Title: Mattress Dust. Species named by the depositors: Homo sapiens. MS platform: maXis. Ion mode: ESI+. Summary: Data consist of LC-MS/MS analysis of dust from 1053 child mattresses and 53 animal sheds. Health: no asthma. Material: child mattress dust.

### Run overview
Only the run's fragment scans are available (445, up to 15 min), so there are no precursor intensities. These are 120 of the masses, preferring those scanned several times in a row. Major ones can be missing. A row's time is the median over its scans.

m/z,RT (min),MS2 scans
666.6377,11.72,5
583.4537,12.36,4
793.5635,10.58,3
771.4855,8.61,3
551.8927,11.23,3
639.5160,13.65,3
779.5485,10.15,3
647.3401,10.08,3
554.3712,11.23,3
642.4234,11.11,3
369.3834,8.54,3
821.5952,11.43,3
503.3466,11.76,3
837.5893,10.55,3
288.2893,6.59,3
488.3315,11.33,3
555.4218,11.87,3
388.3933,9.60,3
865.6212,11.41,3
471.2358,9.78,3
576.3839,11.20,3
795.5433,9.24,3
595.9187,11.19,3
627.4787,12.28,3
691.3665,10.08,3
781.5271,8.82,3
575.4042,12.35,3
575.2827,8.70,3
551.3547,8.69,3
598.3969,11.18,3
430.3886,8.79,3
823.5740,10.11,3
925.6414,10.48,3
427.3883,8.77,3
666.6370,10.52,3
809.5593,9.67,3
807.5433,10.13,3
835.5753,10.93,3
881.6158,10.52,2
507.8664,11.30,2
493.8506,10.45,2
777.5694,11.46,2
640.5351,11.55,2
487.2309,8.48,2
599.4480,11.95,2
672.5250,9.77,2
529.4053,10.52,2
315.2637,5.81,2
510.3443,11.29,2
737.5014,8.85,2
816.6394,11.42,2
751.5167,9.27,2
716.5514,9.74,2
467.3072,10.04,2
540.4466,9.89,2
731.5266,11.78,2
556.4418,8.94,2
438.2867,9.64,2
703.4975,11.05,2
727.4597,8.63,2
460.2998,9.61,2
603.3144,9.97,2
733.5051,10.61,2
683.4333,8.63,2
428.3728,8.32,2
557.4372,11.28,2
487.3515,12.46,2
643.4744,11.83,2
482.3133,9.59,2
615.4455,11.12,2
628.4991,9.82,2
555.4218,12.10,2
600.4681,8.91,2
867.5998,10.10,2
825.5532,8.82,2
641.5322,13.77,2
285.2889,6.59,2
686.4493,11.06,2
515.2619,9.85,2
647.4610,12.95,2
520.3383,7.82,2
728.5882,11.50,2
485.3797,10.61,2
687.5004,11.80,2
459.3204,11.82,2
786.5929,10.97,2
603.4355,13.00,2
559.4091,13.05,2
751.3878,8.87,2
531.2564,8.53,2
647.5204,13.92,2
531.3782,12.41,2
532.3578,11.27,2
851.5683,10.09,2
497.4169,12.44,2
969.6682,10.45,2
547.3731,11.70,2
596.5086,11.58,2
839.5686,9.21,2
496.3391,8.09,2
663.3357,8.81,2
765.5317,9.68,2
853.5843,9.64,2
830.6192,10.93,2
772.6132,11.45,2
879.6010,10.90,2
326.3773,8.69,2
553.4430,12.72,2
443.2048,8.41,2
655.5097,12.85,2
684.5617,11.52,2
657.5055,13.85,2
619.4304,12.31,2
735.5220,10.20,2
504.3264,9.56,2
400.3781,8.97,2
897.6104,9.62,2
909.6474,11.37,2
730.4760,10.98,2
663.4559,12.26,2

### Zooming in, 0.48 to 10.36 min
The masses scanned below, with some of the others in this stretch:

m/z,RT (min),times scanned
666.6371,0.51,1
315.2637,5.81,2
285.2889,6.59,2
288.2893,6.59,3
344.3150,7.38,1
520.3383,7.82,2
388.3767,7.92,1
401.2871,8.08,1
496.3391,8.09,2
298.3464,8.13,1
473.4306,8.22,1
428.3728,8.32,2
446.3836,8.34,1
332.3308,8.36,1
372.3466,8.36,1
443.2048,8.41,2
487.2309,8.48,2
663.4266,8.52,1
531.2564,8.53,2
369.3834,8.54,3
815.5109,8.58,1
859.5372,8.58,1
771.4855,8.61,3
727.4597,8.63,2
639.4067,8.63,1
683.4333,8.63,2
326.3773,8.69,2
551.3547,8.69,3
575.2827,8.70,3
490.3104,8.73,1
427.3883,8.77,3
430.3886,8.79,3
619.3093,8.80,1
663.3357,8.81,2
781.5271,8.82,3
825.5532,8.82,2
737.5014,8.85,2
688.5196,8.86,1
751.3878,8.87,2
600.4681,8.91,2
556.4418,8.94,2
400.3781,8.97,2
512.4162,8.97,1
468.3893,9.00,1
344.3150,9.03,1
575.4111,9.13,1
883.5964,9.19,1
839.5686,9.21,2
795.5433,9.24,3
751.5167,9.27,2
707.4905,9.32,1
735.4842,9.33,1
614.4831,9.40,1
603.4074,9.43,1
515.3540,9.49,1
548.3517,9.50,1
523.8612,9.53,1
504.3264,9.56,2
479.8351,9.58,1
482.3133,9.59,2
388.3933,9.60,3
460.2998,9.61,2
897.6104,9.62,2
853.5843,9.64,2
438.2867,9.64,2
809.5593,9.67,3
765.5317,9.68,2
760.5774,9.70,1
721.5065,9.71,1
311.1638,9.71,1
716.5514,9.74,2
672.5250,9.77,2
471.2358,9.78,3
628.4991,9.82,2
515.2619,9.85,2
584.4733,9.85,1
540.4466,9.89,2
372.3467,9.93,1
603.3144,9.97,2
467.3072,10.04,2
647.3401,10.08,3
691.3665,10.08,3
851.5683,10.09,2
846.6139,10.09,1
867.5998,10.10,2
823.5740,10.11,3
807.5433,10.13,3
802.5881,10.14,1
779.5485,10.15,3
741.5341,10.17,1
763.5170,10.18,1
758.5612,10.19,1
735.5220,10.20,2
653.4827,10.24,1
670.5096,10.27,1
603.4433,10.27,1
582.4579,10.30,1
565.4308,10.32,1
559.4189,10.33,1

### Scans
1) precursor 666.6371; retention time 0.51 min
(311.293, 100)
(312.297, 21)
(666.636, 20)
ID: Tentative composition C42H84NO4+.
Peak assignments: 311.293 = C20H39O2+; 666.636 = C42H84NO4+ precursor

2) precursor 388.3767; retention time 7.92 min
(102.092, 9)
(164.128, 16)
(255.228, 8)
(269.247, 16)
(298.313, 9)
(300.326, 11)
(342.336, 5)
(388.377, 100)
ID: Ion C23H50NO3+, likely [M]+ of C23H50NO3; structure open.
Chance of each structure for C23H50NO3 [M]+: CCCCCCCCCCCCCCCC[N+](C)(CCO)CCOCCO (in silico): 0.17; hexadecyl-bis(2-hydroxyethyl)-(3-hydroxypropyl)azanium, CCCCCCCCCCCCCCCC[N+](CCO)(CCO)CCCO: 0.05; not listed: 0.78
Peak assignments: 102.092 = C5H12NO+; 164.128 = C7H18NO3+; 298.313 = C19H40NO+ loss of C4H10O2; 300.326 = C19H42NO+ loss of C4H8O2; 342.336 = C21H44NO2+ loss of C2H6O; 388.377 = C23H50NO3+ precursor

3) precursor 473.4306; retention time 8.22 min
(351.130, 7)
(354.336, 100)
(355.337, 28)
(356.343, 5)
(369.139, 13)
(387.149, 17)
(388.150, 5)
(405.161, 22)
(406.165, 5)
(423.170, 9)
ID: Tentative formulas, best first: C27H57N2O4+, score 0.13. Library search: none.

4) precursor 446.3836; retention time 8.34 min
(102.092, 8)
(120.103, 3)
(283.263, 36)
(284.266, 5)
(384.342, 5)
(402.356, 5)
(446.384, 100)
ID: Tentative composition C25H52NO5+. Another ion of the same compound would help confirm this.
Peak assignments: 102.092 = C5H12NO+; 120.103 = C5H14NO2+; 283.263 = C18H35O2+; 402.356 = C23H48NO4+ loss of C2H4O; 446.384 = C25H52NO5+ precursor

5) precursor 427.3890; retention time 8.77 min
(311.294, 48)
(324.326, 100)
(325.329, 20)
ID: Tentatively carboxymethyl-dimethyl-[3-(octadecanoylamino)propyl]azanium, CCCCCCCCCCCCCCCCCC(=O)NCCC[N+](C)(C)CC(=O)[O-] or a related isomer (C25H50N2O3, [M+H]+).
Peak assignments: 311.294 = C20H39O2+; 324.326 = C21H42NO+

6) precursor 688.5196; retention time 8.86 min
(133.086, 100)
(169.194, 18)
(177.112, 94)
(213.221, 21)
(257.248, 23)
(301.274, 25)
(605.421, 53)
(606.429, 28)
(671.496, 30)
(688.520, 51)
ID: Tentatively CCCCCCCCCCCCOCCOCCOCCOCCOCCOCCOCCOCCOCCOCCOCCO or a related isomer (C34H70O12, [M+NH4]+).
Peak assignments: 133.086 = C6H13O3+; 169.194 = C12H25+; 177.112 = C8H17O4+; 213.221 = C14H29O+; 257.248 = C16H33O2+; 301.274 = C18H37O3+; 671.496 = C34H71O12+ loss of NH3; 688.520 = C34H74NO12+ precursor

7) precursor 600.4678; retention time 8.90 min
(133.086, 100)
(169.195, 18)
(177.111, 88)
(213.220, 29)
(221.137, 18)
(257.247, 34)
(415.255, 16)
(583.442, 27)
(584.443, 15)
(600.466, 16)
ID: Tentatively Polidocanol, CCCCCCCCCCCCOCCOCCOCCOCCOCCOCCOCCOCCOCCO or a related isomer (C30H62O10, [M+NH4]+). Likely class: Organooxygen compounds.
Peak assignments: 133.086 = C6H13O3+; 169.195 = C12H25+; 177.111 = C8H17O4+; 213.220 = C14H29O+; 221.137 = C10H21O5+; 257.247 = C16H33O2+; 415.255 = C18H39O10+; 583.442 = C30H63O10+ loss of NH3; 584.443 = C29H62NO10+ loss of CH4; 600.466 = C30H66NO10+ precursor

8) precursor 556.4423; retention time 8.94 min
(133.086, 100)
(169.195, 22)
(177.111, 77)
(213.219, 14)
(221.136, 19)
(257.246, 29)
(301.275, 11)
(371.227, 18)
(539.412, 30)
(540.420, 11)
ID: Tentatively Octaethylene glycol monododecyl ether, CCCCCCCCCCCCOCCOCCOCCOCCOCCOCCOCCOCCO or a related isomer (C28H58O9, [M+NH4]+).
Peak assignments: 133.086 = C6H13O3+; 169.195 = C12H25+; 177.111 = C8H17O4+; 213.219 = C14H29O+; 221.136 = C10H21O5+; 257.246 = C16H33O2+; 301.275 = C18H37O3+; 371.227 = C16H35O9+; 539.412 = C28H59O9+ loss of NH3

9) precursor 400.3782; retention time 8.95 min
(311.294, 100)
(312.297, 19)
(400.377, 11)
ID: Tentatively 2-hydroxyethyl-dimethyl-(2-octadecanoyloxyethyl)azanium, CCCCCCCCCCCCCCCCCC(=O)OCC[N+](C)(C)CCO or a related isomer (C24H50NO3, [M]+).
Peak assignments: 311.294 = C20H39O2+ loss of C4H11NO; 400.377 = C24H50NO3+ precursor

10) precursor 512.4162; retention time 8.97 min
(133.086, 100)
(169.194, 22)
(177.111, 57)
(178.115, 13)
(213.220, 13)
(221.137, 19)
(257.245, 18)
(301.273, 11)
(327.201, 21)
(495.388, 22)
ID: Tentatively Dodecylheptaglycol, CCCCCCCCCCCCOCCOCCOCCOCCOCCOCCOCCO or a related isomer (C26H54O8, [M+NH4]+).
Peak assignments: 133.086 = C6H13O3+; 169.194 = C12H25+; 177.111 = C8H17O4+; 213.220 = C14H29O+; 221.137 = C10H21O5+; 257.245 = C16H33O2+; 327.201 = C14H31O8+; 495.388 = C26H55O8+ loss of NH3

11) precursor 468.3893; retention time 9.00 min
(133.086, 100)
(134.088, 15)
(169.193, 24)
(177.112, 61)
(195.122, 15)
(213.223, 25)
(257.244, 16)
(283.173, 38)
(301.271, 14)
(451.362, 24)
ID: Tentatively Hexaethylene glycol monododecyl ether, CCCCCCCCCCCCOCCOCCOCCOCCOCCOCCO or a related isomer (C24H50O7, [M+NH4]+).
Peak assignments: 195.122 = C8H19O5+; 213.223 = C14H29O+; 283.173 = C12H27O7+; 451.362 = C24H51O7+ loss of NH3

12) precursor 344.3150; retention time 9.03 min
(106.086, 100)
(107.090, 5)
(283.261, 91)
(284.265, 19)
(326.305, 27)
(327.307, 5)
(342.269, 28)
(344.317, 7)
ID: Likely N,N-bis(2-hydroxyethyl)hexadecanamide, CCCCCCCCCCCCCCCC(=O)N(CCO)CCO or a close isomer (C20H41NO3, [M+H]+). Likely class: Fatty Acyls.
Peak assignments: 106.086 = C4H12NO2+; 283.261 = C18H35O2+ loss of C2H7NO; 326.305 = C20H40NO2+ loss of H2O; 344.317 = C20H42NO3+ precursor

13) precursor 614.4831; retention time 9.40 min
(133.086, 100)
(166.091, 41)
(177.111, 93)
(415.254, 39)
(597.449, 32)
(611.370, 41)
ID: Tentatively CCCCCCCCCCCCCOCCOCCOCCOCCOCCOCCOCCOCCOCCO or a related isomer (C31H64O10, [M+NH4]+).
Chance of each structure for C31H64O10 [M+NH4]+: CCCCCCCCCCCCCOCCOCCOCCOCCOCCOCCOCCOCCOCCO: 0.42; CC(C)CCCCCCCCCCOCCOCCOCCOCCOCCOCCOCCOCCOCCO: 0.04; not listed: 0.54
Peak assignments: 133.086 = C6H13O3+; 177.111 = C8H17O4+; 415.254 = C18H39O10+

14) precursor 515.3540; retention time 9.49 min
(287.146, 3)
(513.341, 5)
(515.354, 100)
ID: Tentative composition C26H52NaO8+. A better scan would help confirm this.

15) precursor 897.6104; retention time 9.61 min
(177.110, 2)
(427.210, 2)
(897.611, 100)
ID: Ion formula C44H90NaO16+; adduct and structure open. Another ion of the same compound would help confirm this.

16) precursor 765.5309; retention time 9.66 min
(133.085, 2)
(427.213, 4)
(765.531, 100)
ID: Tentatively CCCCCCCCCCCCCCOCCOCCOCCOCCOCCOCCOCCOCCOCCOCCOCCOCCO or a related isomer (C38H78O13, [M+Na]+). Another ion of the same compound would help confirm this.
Peak assignments: 133.085 = C6H13O3+; 427.213 = C18H35O11+; 765.531 = C38H78NaO13+ precursor

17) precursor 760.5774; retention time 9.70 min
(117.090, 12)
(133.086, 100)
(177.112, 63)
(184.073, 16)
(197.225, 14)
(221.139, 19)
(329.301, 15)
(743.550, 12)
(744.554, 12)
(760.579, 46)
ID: Comes out with scan 16, and the two masses fit one molecule, C38H78O13, as [M+Na]+ there and [M+NH4]+ here. Tentatively CCCCCCCCCCCCCCOCCOCCOCCOCCOCCOCCOCCOCCOCCOCCOCCOCCO or a related isomer (C38H78O13, [M+NH4]+). Likely class: Organooxygen compounds.
Chance of each structure for C38H78O13 [M+NH4]+: CCCCCCCCCCCCCCOCCOCCOCCOCCOCCOCCOCCOCCOCCOCCOCCOCCO: 0.38; not listed: 0.62
Peak assignments: 117.090 = C6H13O2+; 133.086 = C6H13O3+; 177.112 = C8H17O4+; 197.225 = C14H29+; 221.139 = C10H21O5+; 329.301 = C20H41O3+; 743.550 = C38H79O13+ loss of NH3; 744.554 = C37H78NO13+ loss of CH4; 760.579 = C38H82NO13+ precursor

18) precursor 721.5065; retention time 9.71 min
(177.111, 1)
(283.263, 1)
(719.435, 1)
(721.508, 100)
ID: Ion C36H74NaO12+, likely [M+Na]+ of C36H74O12; structure open. Another ion of the same compound would help confirm this.
Peak assignments: 177.111 = C8H17O4+; 283.263 = C18H35O2+; 721.508 = C36H74NaO12+ precursor

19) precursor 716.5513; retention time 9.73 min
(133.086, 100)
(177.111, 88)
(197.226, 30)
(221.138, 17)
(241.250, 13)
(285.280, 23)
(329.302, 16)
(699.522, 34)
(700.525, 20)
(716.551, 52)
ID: Comes out with scan 18, and together they fit one molecule, C36H74O12, as [M+Na]+ there and [M+NH4]+ here. The ion is then C36H78NO12+.
Chance of each structure for C36H74O12 [M+NH4]+: CCCCCCCCCCCCCCOCCOCCOCCOCCOCCOCCOCCOCCOCCOCCOCCO: 0.43; not listed: 0.57
Peak assignments: 133.086 = C6H13O3+; 177.111 = C8H17O4+; 197.226 = C14H29+; 221.138 = C10H21O5+; 241.250 = C16H33O+; 285.280 = C18H37O2+; 329.302 = C20H41O3+; 699.522 = C36H75O12+ loss of NH3; 700.525 = C35H74NO12+ loss of CH4; 716.551 = C36H78NO12+ precursor

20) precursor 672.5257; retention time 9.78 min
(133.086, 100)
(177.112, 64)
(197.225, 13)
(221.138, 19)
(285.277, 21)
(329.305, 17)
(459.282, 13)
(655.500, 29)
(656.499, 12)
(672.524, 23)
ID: Tentatively CCCCCCCCCCCCCCOCCOCCOCCOCCOCCOCCOCCOCCOCCOCCO or a related isomer (C34H70O11, [M+NH4]+).
Peak assignments: 133.086 = C6H13O3+; 177.112 = C8H17O4+; 197.225 = C14H29+; 221.138 = C10H21O5+; 285.277 = C18H37O2+; 329.305 = C20H41O3+; 459.282 = C20H43O11+; 655.500 = C34H71O11+ loss of NH3; 656.499 = C33H70NO11+ loss of CH4; 672.524 = C34H74NO11+ precursor

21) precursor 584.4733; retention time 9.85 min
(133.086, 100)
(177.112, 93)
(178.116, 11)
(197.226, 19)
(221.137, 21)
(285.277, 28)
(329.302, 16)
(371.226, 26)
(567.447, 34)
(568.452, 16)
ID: Tentatively CCCCCCCCCCCCCCOCCOCCOCCOCCOCCOCCOCCOCCO or a related isomer (C30H62O9, [M+NH4]+).
Peak assignments: 133.086 = C6H13O3+; 177.112 = C8H17O4+; 197.226 = C14H29+; 221.137 = C10H21O5+; 285.277 = C18H37O2+; 371.226 = C16H35O9+; 567.447 = C30H63O9+ loss of NH3

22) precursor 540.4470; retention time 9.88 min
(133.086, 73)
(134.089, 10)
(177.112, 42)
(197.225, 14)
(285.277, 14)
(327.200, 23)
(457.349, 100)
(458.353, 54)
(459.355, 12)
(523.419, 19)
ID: Ion C28H62NO8+, likely [M+NH4]+ of C28H58O8; structure open. Likely class: Organooxygen compounds.
Chance of each structure for C28H58O8 [M+NH4]+: CCCCCCCCCCCCCCOCCOCCOCCOCCOCCOCCOCCO: 0.49; not listed: 0.51
Peak assignments: 197.225 = C14H29+; 285.277 = C18H37O2+; 327.200 = C14H31O8+; 523.419 = C28H59O8+ loss of NH3

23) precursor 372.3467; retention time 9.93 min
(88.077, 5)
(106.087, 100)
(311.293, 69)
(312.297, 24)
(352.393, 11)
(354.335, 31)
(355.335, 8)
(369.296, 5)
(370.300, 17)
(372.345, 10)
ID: Likely N,N-bis(2-hydroxyethyl)octadecanamide, CCCCCCCCCCCCCCCCCC(=O)N(CCO)CCO or a close isomer (C22H45NO3, [M+H]+).
Peak assignments: 88.077 = C4H10NO+; 106.087 = C4H12NO2+; 311.293 = C20H39O2+ loss of C2H7NO; 354.335 = C22H44NO2+ loss of H2O; 372.345 = C22H46NO3+ precursor

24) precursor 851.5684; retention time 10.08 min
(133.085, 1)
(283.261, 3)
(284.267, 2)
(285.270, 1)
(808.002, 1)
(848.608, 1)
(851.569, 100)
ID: Tentative composition C42H84NaO15+.

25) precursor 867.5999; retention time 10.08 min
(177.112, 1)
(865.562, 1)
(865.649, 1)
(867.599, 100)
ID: Tentative composition C43H88NaO15+. A better scan would help confirm this.

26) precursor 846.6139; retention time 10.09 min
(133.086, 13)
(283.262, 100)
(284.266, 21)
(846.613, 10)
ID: Likely CCCCCCCCCCCCCCCC(=O)OCCOCCOCCOCCOCCOCCOCCOCCOCCOCCOCCOCCOCCO or a close isomer (C42H84O15, [M+NH4]+).
Peak assignments: 133.086 = C6H13O3+; 283.262 = C18H35O2+; 846.613 = C42H88NO15+ precursor

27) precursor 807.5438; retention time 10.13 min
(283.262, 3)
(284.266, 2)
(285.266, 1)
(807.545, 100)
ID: Ion formula C40H80NaO14+; adduct and structure open. Another ion of the same compound would help confirm this.

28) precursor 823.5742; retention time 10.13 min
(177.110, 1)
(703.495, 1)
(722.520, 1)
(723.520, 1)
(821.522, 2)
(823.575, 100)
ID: Ion C41H84NaO14+, likely [M+Na]+ of C41H84O14; structure open. Another ion of the same compound would help confirm this.
Peak assignments: 177.110 = C8H17O4+; 723.520 = C38H75O12+; 823.575 = C41H84NaO14+ precursor

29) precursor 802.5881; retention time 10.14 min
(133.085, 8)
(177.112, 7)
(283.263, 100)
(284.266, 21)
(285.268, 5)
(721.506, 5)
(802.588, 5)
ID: Likely CCCCCCCCCCCCCCCC(=O)OCCOCCOCCOCCOCCOCCOCCOCCOCCOCCOCCOCCO or a close isomer (C40H80O14, [M+NH4]+).
Peak assignments: 133.085 = C6H13O3+; 177.112 = C8H17O4+; 283.263 = C18H35O2+; 721.506 = C38H73O12+; 802.588 = C40H84NO14+ precursor

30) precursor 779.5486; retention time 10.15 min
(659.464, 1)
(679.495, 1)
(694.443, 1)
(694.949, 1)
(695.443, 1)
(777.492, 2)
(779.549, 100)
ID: Tentative composition C39H80NaO13+. Another ion of the same compound would help confirm this.

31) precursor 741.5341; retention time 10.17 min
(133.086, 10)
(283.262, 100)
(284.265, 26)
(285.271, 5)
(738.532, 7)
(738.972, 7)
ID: Tentatively CCCCCCCCCCCCCCCC(=O)OCCOCCOCCOCCOCCOCCOCCOCCOCCOCCOCCO or a related isomer (C38H76O13, [M+H]+).
Peak assignments: 133.086 = C6H13O3+; 283.262 = C18H35O2+

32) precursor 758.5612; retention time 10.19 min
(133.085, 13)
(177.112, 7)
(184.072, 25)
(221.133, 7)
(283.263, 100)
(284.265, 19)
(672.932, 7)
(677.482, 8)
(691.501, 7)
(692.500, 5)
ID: Comes out with scan 31, and together they fit one molecule, C38H76O13, as [M+H]+ there and [M+NH4]+ here. Likely CCCCCCCCCCCCCCCC(=O)OCCOCCOCCOCCOCCOCCOCCOCCOCCOCCOCCO or a close isomer (C38H76O13, [M+NH4]+).
Peak assignments: 133.085 = C6H13O3+; 177.112 = C8H17O4+; 221.133 = C17H17+; 283.263 = C18H35O2+; 677.482 = C36H69O11+; 691.501 = C37H71O11+; 692.500 = C36H70NO11+

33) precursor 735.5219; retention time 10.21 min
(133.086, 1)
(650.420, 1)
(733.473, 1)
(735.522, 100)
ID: Ion C37H76NaO12+, likely [M+Na]+ of C37H76O12; structure open. Likely class: Organooxygen compounds. Another ion of the same compound would help confirm this.
Peak assignments: 133.086 = C6H13O3+; 735.522 = C37H76NaO12+ precursor

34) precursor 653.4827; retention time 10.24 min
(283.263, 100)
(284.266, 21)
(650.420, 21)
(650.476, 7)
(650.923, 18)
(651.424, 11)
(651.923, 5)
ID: Ion formula C34H69O11+; adduct and structure open. Another ion of the same compound would help confirm this.
Peak assignments: 283.263 = C18H35O2+

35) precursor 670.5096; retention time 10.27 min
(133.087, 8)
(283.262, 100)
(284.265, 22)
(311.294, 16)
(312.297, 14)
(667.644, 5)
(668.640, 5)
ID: Tentatively CCCCCCCCCCCCCCCC(=O)OCCOCCOCCOCCOCCOCCOCCOCCOCCO or a related isomer (C34H68O11, [M+NH4]+).
Peak assignments: 133.087 = C6H13O3+; 283.262 = C18H35O2+; 311.294 = C20H39O2+

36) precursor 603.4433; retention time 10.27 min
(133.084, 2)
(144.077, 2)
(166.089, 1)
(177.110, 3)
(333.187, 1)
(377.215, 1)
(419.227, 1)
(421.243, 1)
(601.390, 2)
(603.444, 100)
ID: Ion C31H64NaO9+, likely [M+Na]+ of C31H64O9; structure open.
Chance of each structure for C31H64O9 [M+Na]+: CCCCCCCCCCCCCCCOCCOCCOCCOCCOCCOCCOCCOCCO: 0.28; CCCCCCCCCCCCCOCCOCCOCCOCCOCCOCCOCCOCCOCC: 0.16; CCCCCCCCCCCCOCC(C)OCC(C)OCC(C)OCCOCCOCCOCCOCCO: 0.04; not listed: 0.52
Peak assignments: 333.187 = C14H30NaO7+; 377.215 = C16H34NaO8+; 419.227 = C18H36NaO9+; 421.243 = C18H38NaO9+; 603.444 = C31H64NaO9+ precursor

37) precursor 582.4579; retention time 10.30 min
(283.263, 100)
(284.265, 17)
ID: Likely CCCCCCCCCCCCCCCC(=O)OCCOCCOCCOCCOCCOCCOCCO or a close isomer (C30H60O9, [M+NH4]+).
Peak assignments: 283.263 = C18H35O2+

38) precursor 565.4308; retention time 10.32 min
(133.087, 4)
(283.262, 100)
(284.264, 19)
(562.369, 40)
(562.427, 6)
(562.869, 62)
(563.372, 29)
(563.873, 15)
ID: Ion formula C30H61O9+; adduct and structure open. Another ion of the same compound would help confirm this. Much of the strong signal is not assigned to this ion.

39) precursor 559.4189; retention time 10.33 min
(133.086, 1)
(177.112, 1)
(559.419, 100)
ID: Tentative composition C29H60NaO8+. Another ion of the same compound would help confirm this.

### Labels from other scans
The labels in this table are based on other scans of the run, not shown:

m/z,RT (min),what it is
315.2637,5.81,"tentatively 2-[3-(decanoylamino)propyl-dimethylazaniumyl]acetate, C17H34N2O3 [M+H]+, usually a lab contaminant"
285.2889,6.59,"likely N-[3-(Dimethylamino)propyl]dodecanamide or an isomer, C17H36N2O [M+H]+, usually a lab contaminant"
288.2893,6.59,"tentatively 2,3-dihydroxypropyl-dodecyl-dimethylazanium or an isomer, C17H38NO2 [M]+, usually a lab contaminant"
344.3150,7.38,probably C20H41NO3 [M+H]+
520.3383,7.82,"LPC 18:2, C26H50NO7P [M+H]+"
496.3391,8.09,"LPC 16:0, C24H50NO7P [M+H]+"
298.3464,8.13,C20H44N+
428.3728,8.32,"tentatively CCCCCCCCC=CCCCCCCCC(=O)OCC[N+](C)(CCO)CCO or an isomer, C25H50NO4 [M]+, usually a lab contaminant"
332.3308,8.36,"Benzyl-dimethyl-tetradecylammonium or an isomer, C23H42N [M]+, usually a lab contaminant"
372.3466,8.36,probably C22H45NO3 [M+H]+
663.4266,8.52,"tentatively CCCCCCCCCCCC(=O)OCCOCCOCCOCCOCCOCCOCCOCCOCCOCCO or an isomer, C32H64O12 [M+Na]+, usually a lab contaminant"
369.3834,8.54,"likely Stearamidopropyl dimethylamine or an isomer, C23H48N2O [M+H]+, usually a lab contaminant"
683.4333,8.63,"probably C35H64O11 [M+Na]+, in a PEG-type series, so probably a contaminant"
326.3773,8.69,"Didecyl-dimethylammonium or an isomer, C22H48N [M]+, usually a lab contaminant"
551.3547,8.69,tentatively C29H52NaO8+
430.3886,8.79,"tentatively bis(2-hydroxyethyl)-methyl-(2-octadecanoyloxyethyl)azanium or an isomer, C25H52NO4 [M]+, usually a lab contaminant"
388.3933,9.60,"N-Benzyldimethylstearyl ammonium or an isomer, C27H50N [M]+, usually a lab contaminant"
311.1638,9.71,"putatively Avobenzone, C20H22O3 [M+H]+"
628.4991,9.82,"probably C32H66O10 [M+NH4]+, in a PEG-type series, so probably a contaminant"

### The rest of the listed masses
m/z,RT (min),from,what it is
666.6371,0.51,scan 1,tentatively C42H84NO4+
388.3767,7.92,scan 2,probably C23H50NO3 [M]+
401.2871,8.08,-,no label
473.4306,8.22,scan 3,no label
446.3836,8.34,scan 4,tentatively C25H52NO5+
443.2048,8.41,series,"probably a PEG-type polymer or detergent, in a series 44.026 Da apart in neutral mass"
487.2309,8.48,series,"probably a PEG-type polymer or detergent, in a series 44.026 Da apart in neutral mass"
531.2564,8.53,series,"probably a PEG-type polymer or detergent, in a series 44.026 Da apart in neutral mass"
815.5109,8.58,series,"probably a PEG-type polymer or detergent, in a series 44.026 Da apart in neutral mass"
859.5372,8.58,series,"probably a PEG-type polymer or detergent, in a series 44.026 Da apart in neutral mass"
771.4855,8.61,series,"probably a PEG-type polymer or detergent, in a series 44.026 Da apart in neutral mass"
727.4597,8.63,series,"probably a PEG-type polymer or detergent, in a series 44.026 Da apart in neutral mass"
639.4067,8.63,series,"probably a PEG-type polymer or detergent, in a series 44.026 Da apart in neutral mass"
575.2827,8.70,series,"probably a PEG-type polymer or detergent, in a series 44.026 Da apart in neutral mass"
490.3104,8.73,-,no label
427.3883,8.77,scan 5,"tentatively carboxymethyl-dimethyl-[3-(octadecanoylamino)propyl]azanium or an isomer, C25H50N2O3 [M+H]+, usually a lab contaminant"
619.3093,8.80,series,"probably a PEG-type polymer or detergent, in a series 44.026 Da apart in neutral mass"
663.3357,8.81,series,"probably a PEG-type polymer or detergent, in a series 44.026 Da apart in neutral mass"
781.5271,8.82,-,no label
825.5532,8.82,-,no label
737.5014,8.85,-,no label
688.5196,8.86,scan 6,"tentatively CCCCCCCCCCCCOCCOCCOCCOCCOCCOCCOCCOCCOCCOCCOCCO or an isomer, C34H70O12 [M+NH4]+, usually a lab contaminant"
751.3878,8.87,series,"probably a PEG-type polymer or detergent, in a series 44.026 Da apart in neutral mass"
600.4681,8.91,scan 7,"tentatively Polidocanol or an isomer, C30H62O10 [M+NH4]+, usually a lab contaminant"
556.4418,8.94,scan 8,"tentatively Octaethylene glycol monododecyl ether or an isomer, C28H58O9 [M+NH4]+, usually a lab contaminant"
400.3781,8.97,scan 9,"tentatively 2-hydroxyethyl-dimethyl-(2-octadecanoyloxyethyl)azanium or an isomer, C24H50NO3 [M]+, usually a lab contaminant"
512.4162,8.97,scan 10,"tentatively Dodecylheptaglycol or an isomer, C26H54O8 [M+NH4]+, usually a lab contaminant"
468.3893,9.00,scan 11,"tentatively Hexaethylene glycol monododecyl ether or an isomer, C24H50O7 [M+NH4]+, usually a lab contaminant"
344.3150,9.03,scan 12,"likely N,N-bis(2-hydroxyethyl)hexadecanamide or an isomer, C20H41NO3 [M+H]+, usually a lab contaminant"
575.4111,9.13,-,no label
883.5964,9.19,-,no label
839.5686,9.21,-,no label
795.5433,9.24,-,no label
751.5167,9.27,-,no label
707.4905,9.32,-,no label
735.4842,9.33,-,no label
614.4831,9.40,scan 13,"tentatively CCCCCCCCCCCCCOCCOCCOCCOCCOCCOCCOCCOCCOCCO or an isomer, C31H64O10 [M+NH4]+, usually a lab contaminant"
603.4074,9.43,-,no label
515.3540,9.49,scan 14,tentatively C26H52NaO8+
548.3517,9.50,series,"probably a PEG-type polymer or detergent, in a series 44.026 Da apart in neutral mass"
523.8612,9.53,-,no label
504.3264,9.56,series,"probably a PEG-type polymer or detergent, in a series 44.026 Da apart in neutral mass"
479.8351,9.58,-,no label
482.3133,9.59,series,"probably a PEG-type polymer or detergent, in a series 44.026 Da apart in neutral mass"
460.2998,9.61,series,"probably a PEG-type polymer or detergent, in a series 44.026 Da apart in neutral mass"
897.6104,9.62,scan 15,probably C44H90NaO16+
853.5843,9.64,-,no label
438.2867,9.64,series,"probably a PEG-type polymer or detergent, in a series 44.026 Da apart in neutral mass"
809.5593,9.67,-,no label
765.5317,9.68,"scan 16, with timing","probably [M+Na]+ of the molecule that gives 760.5774 (C38H78O13), usually a lab contaminant"
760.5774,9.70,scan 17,"tentatively CCCCCCCCCCCCCCOCCOCCOCCOCCOCCOCCOCCOCCOCCOCCOCCOCCO or an isomer, C38H78O13 [M+NH4]+, usually a lab contaminant"
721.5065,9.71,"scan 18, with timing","probably [M+Na]+ of the molecule that gives 716.5514 (C36H74O12), in a PEG-type series, so probably a contaminant"
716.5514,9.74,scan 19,"probably C36H74O12 [M+NH4]+, in a PEG-type series, so probably a contaminant"
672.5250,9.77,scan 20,"tentatively CCCCCCCCCCCCCCOCCOCCOCCOCCOCCOCCOCCOCCOCCOCCO or an isomer, C34H70O11 [M+NH4]+, usually a lab contaminant"
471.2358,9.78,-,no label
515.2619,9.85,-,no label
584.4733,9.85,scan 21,"tentatively CCCCCCCCCCCCCCOCCOCCOCCOCCOCCOCCOCCOCCO or an isomer, C30H62O9 [M+NH4]+, usually a lab contaminant"
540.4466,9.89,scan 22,"probably C28H58O8 [M+NH4]+, in a PEG-type series, so probably a contaminant"
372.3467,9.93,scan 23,"likely N,N-bis(2-hydroxyethyl)octadecanamide or an isomer, C22H45NO3 [M+H]+, usually a lab contaminant"
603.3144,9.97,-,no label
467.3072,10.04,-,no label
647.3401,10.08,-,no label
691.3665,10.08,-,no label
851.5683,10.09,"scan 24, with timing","probably [M+Na]+ of the molecule that gives 846.6139 (C42H84O15), usually a lab contaminant"
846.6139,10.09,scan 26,"likely CCCCCCCCCCCCCCCC(=O)OCCOCCOCCOCCOCCOCCOCCOCCOCCOCCOCCOCCOCCO or an isomer, C42H84O15 [M+NH4]+, usually a lab contaminant"
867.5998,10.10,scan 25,tentatively C43H88NaO15+
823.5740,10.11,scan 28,probably C41H84O14 [M+Na]+
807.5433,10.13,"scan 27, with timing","probably [M+Na]+ of the molecule that gives 802.5881 (C40H80O14), usually a lab contaminant"
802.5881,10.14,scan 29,"likely CCCCCCCCCCCCCCCC(=O)OCCOCCOCCOCCOCCOCCOCCOCCOCCOCCOCCOCCO or an isomer, C40H80O14 [M+NH4]+, usually a lab contaminant"
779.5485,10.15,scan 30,tentatively C39H80NaO13+
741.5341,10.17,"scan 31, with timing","probably [M+H]+ of the molecule that gives 758.5612 (C38H76O13), usually a lab contaminant"
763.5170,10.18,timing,"probably [M+Na]+ of the molecule that gives 758.5612 (C38H76O13), usually a lab contaminant"
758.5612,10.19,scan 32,"likely CCCCCCCCCCCCCCCC(=O)OCCOCCOCCOCCOCCOCCOCCOCCOCCOCCOCCO or an isomer, C38H76O13 [M+NH4]+, usually a lab contaminant"
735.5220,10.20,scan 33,probably C37H76O12 [M+Na]+
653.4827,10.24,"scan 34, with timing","probably [M+H]+ of the molecule that gives 670.5096 (C34H68O11), usually a lab contaminant"
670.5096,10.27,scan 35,"tentatively CCCCCCCCCCCCCCCC(=O)OCCOCCOCCOCCOCCOCCOCCOCCOCCO or an isomer, C34H68O11 [M+NH4]+, usually a lab contaminant"
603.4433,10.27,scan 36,probably C31H64O9 [M+Na]+
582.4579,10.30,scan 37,"likely CCCCCCCCCCCCCCCC(=O)OCCOCCOCCOCCOCCOCCOCCO or an isomer, C30H60O9 [M+NH4]+, usually a lab contaminant"
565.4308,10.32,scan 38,probably C30H61O9+ (the spectrum may be mixed)
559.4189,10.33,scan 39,tentatively C29H60NaO8+

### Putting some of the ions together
- At 9.70 min, 2 masses probably come from one molecule, tentatively CCCCCCCCCCCCCCOCCOCCOCCOCCOCCOCCOCCOCCOCCOCCOCCOCCO or an isomer (C38H78O13), usually a lab contaminant: 760.5774 [M+NH4]+ and 765.5317 [M+Na]+.
- At 9.74 min, 2 masses probably come from one molecule, C36H74O12, in a PEG-type series, so probably a contaminant: 716.5514 [M+NH4]+ and 721.5065 [M+Na]+.
- At 10.09 min, 2 masses probably come from one molecule, likely CCCCCCCCCCCCCCCC(=O)OCCOCCOCCOCCOCCOCCOCCOCCOCCOCCOCCOCCOCCO or an isomer (C42H84O15), usually a lab contaminant: 846.6139 [M+NH4]+ and 851.5683 [M+Na]+.
- At 10.14 min, 2 masses probably come from one molecule, likely CCCCCCCCCCCCCCCC(=O)OCCOCCOCCOCCOCCOCCOCCOCCOCCOCCOCCOCCO or an isomer (C40H80O14), usually a lab contaminant: 802.5881 [M+NH4]+ and 807.5433 [M+Na]+.
- At 10.19 min, 3 masses probably come from one molecule, likely CCCCCCCCCCCCCCCC(=O)OCCOCCOCCOCCOCCOCCOCCOCCOCCOCCOCCO or an isomer (C38H76O13), usually a lab contaminant: 758.5612 [M+NH4]+, 741.5341 [M+H]+ and 763.5170 [M+Na]+.
- At 10.27 min, 2 masses probably come from one molecule, tentatively CCCCCCCCCCCCCCCC(=O)OCCOCCOCCOCCOCCOCCOCCOCCOCCO or an isomer (C34H68O11), usually a lab contaminant: 670.5096 [M+NH4]+ and 653.4827 [M+H]+.